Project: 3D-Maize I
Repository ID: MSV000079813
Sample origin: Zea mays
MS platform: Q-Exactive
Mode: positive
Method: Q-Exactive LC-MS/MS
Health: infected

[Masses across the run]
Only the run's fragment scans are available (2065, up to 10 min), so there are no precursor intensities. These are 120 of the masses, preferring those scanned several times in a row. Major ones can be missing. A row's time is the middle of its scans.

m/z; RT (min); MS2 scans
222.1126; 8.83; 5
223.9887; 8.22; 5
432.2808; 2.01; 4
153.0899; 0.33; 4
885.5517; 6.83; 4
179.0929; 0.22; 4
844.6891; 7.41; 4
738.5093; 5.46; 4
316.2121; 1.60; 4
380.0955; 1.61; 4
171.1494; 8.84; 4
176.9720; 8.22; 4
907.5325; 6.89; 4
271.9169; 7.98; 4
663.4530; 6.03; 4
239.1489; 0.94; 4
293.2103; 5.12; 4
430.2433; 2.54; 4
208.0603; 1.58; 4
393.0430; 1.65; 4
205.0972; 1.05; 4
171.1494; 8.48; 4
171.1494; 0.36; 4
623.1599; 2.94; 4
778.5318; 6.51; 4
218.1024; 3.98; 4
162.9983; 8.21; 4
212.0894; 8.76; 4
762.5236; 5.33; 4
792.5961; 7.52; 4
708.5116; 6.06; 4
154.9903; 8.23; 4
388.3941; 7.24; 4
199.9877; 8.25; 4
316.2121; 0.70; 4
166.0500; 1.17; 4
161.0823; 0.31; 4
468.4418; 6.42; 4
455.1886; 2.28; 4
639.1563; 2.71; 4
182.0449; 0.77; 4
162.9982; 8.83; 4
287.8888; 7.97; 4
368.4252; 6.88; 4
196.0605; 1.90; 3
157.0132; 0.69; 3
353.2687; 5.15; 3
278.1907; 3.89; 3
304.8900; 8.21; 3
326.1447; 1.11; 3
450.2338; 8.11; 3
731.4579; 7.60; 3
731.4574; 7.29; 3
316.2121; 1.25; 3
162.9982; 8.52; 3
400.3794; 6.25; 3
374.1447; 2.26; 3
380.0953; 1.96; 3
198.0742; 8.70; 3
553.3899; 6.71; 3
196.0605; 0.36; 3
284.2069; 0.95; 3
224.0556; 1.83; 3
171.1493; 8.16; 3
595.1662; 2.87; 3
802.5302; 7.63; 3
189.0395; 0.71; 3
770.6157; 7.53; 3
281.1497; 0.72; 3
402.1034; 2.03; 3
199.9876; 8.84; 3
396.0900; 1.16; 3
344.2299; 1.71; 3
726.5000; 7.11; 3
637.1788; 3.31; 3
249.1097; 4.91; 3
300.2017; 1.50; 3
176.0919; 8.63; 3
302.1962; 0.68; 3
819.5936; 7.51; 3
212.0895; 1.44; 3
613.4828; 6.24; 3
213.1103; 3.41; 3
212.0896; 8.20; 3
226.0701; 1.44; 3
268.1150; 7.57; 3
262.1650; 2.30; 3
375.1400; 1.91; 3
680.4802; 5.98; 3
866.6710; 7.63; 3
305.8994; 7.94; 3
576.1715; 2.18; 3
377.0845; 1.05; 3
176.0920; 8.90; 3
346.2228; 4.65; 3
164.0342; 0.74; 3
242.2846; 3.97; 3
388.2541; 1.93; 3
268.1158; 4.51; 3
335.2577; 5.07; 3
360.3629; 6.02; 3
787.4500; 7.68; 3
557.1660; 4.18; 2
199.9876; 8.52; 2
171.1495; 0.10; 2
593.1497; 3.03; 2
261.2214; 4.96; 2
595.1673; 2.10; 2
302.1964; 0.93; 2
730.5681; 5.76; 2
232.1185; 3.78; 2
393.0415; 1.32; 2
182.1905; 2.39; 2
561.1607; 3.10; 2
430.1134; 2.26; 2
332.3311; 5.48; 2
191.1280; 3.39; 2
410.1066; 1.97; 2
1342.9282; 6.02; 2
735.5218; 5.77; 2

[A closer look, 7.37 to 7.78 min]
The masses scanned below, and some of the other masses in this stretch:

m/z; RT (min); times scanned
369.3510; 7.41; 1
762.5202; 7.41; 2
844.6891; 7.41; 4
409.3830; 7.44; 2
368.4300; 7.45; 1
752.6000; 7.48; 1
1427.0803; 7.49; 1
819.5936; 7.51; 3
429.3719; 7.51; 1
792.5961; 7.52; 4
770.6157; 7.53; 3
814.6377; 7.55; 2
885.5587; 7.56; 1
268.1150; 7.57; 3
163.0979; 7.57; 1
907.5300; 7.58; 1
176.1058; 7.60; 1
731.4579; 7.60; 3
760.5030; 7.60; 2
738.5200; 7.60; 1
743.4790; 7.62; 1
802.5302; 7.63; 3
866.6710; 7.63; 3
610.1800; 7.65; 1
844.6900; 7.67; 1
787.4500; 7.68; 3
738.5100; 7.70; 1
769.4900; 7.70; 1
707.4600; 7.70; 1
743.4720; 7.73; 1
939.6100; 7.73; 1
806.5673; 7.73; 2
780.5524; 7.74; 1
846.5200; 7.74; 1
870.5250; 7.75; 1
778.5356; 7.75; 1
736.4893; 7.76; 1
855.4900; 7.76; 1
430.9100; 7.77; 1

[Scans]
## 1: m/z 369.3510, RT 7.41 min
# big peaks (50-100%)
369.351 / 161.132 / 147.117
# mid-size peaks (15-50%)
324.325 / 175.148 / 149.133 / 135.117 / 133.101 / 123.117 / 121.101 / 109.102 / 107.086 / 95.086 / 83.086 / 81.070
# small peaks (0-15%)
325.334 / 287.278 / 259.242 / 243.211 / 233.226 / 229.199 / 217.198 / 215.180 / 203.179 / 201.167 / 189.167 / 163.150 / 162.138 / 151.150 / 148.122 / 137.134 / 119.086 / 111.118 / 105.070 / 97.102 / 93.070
Ion formula C27H45+; adduct and structure open. Estimated probability 1.00. Class: Steroids and steroid derivatives.
Fragment ions: 81.070 C6H9+; 83.086 C6H11+; 93.070 C7H9+; 95.086 C7H11+; 97.102 C7H13+; 105.070 C8H9+; 107.086 C8H11+; 109.102 C8H13+; 119.086 C9H11+; 121.101 C9H13+; 123.117 C9H15+; 133.101 C10H13+; 135.117 C10H15+; 147.117 C11H15+; 149.133 C11H17+; 161.132 C12H17+; 175.148 C13H19+; 203.179 C15H23+; 215.180 C16H23+; 233.226 C17H29+; 243.211 C18H27+; 259.242 C19H31+; 369.351 C27H45+ (precursor)

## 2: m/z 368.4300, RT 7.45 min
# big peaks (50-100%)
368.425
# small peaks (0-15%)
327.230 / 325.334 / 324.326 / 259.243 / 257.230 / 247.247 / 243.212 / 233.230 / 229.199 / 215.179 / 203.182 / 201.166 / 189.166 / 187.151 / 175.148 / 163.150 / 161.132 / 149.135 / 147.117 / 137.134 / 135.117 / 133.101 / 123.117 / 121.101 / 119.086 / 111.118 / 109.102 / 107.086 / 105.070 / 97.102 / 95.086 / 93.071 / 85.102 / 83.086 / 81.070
Low-mass fragments fit 161.132 C12H17+, 147.117 C11H15+, 135.117 C10H15+, 133.101 C10H13+, 123.117 C9H15+, 121.101 C9H13+, 119.086 C9H11+, 109.102 C8H13+, 107.086 C8H11+, 105.070 C8H9+, 97.102 C7H13+, 95.086 C7H11+, 83.086 C6H11+, 81.070 C6H9+.

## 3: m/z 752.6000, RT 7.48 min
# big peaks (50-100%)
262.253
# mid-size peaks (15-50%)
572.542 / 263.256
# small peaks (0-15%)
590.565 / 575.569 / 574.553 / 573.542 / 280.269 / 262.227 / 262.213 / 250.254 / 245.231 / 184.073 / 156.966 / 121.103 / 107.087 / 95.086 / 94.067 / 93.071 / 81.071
A weak lead: HexCer 38:3;O2, C44H81NO8, [M+H]+. Estimated probability 0.51.
Fragment ions: 95.086 C7H11+; 250.254 C17H32N+; 262.253 C18H32N+; 572.542 C38H70NO2+; 573.542 C42H69+

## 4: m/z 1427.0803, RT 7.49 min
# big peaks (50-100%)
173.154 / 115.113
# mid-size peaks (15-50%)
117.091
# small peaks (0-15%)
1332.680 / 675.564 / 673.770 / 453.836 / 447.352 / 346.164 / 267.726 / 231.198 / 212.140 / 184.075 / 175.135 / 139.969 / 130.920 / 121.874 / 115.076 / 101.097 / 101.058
Low-mass fragments fit 117.091 C6H13O2+, 115.076 C6H11O2+.

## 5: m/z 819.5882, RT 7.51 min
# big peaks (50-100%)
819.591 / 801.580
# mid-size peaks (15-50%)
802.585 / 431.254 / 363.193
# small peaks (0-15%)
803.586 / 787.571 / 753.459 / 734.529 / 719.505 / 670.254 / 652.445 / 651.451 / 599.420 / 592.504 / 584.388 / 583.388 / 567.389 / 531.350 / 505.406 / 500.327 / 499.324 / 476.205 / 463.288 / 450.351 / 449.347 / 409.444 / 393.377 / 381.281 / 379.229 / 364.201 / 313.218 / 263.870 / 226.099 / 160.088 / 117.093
Tentative composition C53H80NaO5+. Estimated probability 0.59.
Fragment ions: 313.218 C21H29O2+; 363.193 C22H28NaO3+; 364.201 C22H29NaO3+•; 379.229 C25H31O3+; 381.281 C26H37O2+; 463.288 C30H39O4+; 499.324 C34H43O3+; 505.406 C35H53O2+; 531.350 C35H47O4+; 719.505 C47H68NaO4+; 801.580 C53H78NaO4+ (H2O lost); 802.585 C53H79NaO4+•; 819.591 C53H80NaO5+ (precursor)

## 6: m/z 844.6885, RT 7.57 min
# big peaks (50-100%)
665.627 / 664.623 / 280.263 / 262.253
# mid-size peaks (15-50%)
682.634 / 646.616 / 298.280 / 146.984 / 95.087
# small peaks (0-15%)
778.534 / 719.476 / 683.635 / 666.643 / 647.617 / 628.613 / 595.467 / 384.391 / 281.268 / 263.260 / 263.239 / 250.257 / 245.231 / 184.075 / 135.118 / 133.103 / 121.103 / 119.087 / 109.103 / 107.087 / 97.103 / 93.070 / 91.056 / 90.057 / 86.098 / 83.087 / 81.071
A weak lead: HexCer 42:1;O4, C48H93NO10, [M+H]+. Estimated probability 0.61.
Fragment ions: 81.071 C6H9+; 93.070 C7H9+; 184.075 C12H10NO+; 262.253 C18H32N+; 263.239 C18H31O+; 280.263 C18H34NO+; 646.616 C42H80NO3+; 647.617 C46H79O+; 664.623 C42H82NO4+; 665.627 C46H81O2+; 666.643 C42H84NO4+; 682.634 C42H84NO5+

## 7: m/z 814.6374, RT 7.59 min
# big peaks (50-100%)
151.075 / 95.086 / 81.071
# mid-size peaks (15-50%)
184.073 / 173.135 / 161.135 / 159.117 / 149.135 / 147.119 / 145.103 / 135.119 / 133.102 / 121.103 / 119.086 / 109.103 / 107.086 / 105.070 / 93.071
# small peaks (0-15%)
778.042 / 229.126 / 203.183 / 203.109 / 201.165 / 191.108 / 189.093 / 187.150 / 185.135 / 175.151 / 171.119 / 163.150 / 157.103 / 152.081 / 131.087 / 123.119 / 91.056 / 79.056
Low-mass fragments fit 159.117 C12H15+, 133.102 C10H13+, 119.086 C9H11+, 107.086 C8H11+, 105.070 C8H9+, 95.086 C7H11+, 81.071 C6H9+.

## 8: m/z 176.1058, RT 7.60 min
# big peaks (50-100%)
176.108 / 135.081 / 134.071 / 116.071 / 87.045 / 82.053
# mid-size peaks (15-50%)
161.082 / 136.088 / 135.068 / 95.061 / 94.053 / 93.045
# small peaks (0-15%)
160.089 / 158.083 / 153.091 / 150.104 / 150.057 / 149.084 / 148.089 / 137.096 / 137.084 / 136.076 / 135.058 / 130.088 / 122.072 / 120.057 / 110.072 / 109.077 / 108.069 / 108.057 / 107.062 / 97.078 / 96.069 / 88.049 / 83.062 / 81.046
Tentative composition C11H14NO+.

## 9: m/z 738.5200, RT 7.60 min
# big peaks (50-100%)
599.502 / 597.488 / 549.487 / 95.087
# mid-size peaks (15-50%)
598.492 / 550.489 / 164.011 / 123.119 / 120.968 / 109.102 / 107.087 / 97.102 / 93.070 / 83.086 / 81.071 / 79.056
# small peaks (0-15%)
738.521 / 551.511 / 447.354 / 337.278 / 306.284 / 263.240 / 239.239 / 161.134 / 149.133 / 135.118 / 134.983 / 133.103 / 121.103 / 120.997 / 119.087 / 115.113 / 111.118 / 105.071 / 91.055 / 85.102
Low-mass fragments fit 135.118 C10H15+, 109.102 C8H13+, 97.102 C7H13+, 93.070 C7H9+, 83.086 C6H11+.

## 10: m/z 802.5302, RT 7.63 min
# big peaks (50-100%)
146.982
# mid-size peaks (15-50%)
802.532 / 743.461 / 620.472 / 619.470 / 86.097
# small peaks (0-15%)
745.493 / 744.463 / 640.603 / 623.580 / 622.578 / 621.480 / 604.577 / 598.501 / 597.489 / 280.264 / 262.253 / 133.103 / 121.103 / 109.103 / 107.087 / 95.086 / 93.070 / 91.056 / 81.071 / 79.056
Low-mass fragments fit 95.086 C7H11+, 93.070 C7H9+, 86.097 C5H12N+.

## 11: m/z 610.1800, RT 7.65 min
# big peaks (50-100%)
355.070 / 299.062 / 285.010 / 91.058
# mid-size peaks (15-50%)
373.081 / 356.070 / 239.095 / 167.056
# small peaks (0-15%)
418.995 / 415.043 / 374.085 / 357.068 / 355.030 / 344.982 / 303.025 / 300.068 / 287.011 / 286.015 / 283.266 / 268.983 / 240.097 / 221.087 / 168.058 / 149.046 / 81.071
Reads as siloxane background ion. Estimated probability 0.95.

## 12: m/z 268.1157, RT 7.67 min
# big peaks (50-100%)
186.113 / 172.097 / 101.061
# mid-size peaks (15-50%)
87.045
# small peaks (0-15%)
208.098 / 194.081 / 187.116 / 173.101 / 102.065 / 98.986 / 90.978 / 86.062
Likely formula C11H19NO5 ([M+Na]+, ion C11H19NNaO5+). Estimated probability 0.84. Class: Carboxylic acids and derivatives. Another ion of the same compound would help confirm this.
Fragment ions: 87.045 C4H7O2+; 172.097 C8H14NO3+ (C3H5NaO2 lost); 186.113 C9H16NO3+ (C2H3NaO2 lost); 194.081 C10H12NO3+; 208.098 C11H14NO3+

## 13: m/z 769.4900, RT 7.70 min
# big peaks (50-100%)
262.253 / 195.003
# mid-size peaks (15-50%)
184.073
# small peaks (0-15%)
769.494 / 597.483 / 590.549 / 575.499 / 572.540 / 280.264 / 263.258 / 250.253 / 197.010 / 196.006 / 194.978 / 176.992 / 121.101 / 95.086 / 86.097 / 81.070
Tentative composition C40H73NaO10P+.

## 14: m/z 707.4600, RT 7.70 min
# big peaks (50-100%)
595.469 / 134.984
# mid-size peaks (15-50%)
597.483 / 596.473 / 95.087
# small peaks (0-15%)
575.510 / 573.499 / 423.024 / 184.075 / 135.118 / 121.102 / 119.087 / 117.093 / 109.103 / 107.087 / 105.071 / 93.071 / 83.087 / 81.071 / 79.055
Tentative composition C38H69NaO8P+. A better scan would help confirm this. Estimated probability 0.74.
Chance of each structure for C38H69O8P [M+Na]+: CCC=CCC=CCC=CCCCCCCCC(=O)OC(COC(=O)CCCCCCCCCCCCCCC)COP(=O)(O)OC, p=14%; CCC=CCC=CCC=CCCCCCCCCCC(=O)OC(COC(=O)CCCCCCCCCCCCC)COP(=O)(O)OC, p=8%; CCCCC=CCC=CCCCCCCCC(=O)OC(COC(=O)CCCCCCCC=CCCCCCCC)COP(=O)(O)OC, p=3%; something else, p=75%
Fragment ions: 79.055 C6H7+; 119.087 C9H11+; 134.984 C3H4O4P+; 135.118 C10H15+

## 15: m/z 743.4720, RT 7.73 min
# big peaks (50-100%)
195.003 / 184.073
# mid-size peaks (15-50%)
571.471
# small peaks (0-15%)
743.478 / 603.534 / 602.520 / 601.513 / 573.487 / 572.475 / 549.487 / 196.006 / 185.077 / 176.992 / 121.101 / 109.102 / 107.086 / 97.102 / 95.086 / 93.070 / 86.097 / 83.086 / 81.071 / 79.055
Low-mass fragments fit 97.102 C7H13+, 95.086 C7H11+, 93.070 C7H9+, 86.097 C5H12N+, 83.086 C6H11+, 81.071 C6H9+.

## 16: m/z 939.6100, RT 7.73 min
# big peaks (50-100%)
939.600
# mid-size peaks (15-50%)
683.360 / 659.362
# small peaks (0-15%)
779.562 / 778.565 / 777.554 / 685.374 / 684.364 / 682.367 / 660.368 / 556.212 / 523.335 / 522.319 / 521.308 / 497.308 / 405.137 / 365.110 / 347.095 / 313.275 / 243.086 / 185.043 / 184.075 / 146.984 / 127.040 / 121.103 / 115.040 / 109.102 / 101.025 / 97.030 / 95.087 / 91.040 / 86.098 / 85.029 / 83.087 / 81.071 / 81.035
Low-mass fragments fit 109.102 C8H13+, 91.040 C3H7O3+, 85.029 C4H5O2+.

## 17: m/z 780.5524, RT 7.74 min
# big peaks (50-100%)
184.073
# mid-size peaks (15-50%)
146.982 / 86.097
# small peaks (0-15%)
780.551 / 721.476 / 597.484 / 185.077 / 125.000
Likely the lipid PC 36:5 (C44H78NO8P, [M+H]+). Estimated probability 0.82.
Fragment ions: 86.097 C5H12N+; 125.000 C2H6O4P+; 184.073 C5H15NO4P+; 780.551 C44H79NO8P+ (precursor)

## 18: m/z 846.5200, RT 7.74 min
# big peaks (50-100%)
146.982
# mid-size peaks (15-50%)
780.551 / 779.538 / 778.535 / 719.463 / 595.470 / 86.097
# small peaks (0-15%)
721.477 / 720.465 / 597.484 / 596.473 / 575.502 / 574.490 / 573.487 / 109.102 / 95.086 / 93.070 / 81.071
Low-mass fragments fit 95.086 C7H11+, 86.097 C5H12N+, 81.071 C6H9+.

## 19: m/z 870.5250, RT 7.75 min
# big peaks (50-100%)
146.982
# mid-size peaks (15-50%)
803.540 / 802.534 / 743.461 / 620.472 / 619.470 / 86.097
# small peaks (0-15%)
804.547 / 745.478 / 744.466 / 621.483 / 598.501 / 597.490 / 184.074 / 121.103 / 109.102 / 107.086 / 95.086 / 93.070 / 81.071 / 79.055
Low-mass fragments fit 95.086 C7H11+, 93.070 C7H9+, 86.097 C5H12N+, 81.071 C6H9+.

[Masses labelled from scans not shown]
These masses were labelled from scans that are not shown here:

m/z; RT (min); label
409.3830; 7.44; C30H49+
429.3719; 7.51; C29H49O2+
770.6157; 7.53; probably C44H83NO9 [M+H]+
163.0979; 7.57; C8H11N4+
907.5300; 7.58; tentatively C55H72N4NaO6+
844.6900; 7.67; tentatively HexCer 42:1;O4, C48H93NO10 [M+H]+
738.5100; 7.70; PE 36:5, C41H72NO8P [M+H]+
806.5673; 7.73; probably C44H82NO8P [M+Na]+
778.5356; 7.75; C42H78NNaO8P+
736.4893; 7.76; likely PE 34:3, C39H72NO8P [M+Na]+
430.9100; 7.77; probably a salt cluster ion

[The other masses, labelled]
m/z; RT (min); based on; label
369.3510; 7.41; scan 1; C27H45+
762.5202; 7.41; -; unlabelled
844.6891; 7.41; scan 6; tentatively HexCer 42:1;O4, C48H93NO10 [M+H]+
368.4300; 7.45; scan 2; unlabelled
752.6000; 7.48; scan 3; tentatively HexCer 38:3;O2, C44H81NO8 [M+H]+
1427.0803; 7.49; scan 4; unlabelled
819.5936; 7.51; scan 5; tentatively C53H80NaO5+
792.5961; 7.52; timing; probably [M+Na]+ of the molecule that gives 770.6157 (C44H83NO9)
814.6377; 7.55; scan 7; unlabelled
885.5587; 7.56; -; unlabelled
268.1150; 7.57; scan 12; probably C11H19NO5 [M+Na]+
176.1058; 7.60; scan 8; tentatively C11H14NO+
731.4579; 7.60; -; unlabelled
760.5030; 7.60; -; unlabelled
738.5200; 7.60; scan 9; unlabelled
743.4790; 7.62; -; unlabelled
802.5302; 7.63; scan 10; unlabelled
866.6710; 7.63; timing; probably [M+Na]+ of the molecule that gives 844.6900 (tentatively HexCer 42:1;O4)
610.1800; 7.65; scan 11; probably a siloxane background ion
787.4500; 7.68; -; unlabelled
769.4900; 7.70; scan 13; perhaps an isotope peak of C40H73NaO10P+
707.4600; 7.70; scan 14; tentatively C38H69NaO8P+
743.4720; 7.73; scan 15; unlabelled
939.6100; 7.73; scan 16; unlabelled
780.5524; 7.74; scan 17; likely PC 36:5, C44H78NO8P [M+H]+
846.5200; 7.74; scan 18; unlabelled
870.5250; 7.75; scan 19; unlabelled
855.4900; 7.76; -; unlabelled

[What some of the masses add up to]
- At 7.53 min, 2 masses probably come from one molecule, C44H83NO9: 770.6157 [M+H]+ and 792.5961 [M+Na]+.
- At 7.67 min, 2 masses probably come from one molecule, tentatively HexCer 42:1;O4 (C48H93NO10): 844.6900 [M+H]+ and 866.6710 [M+Na]+.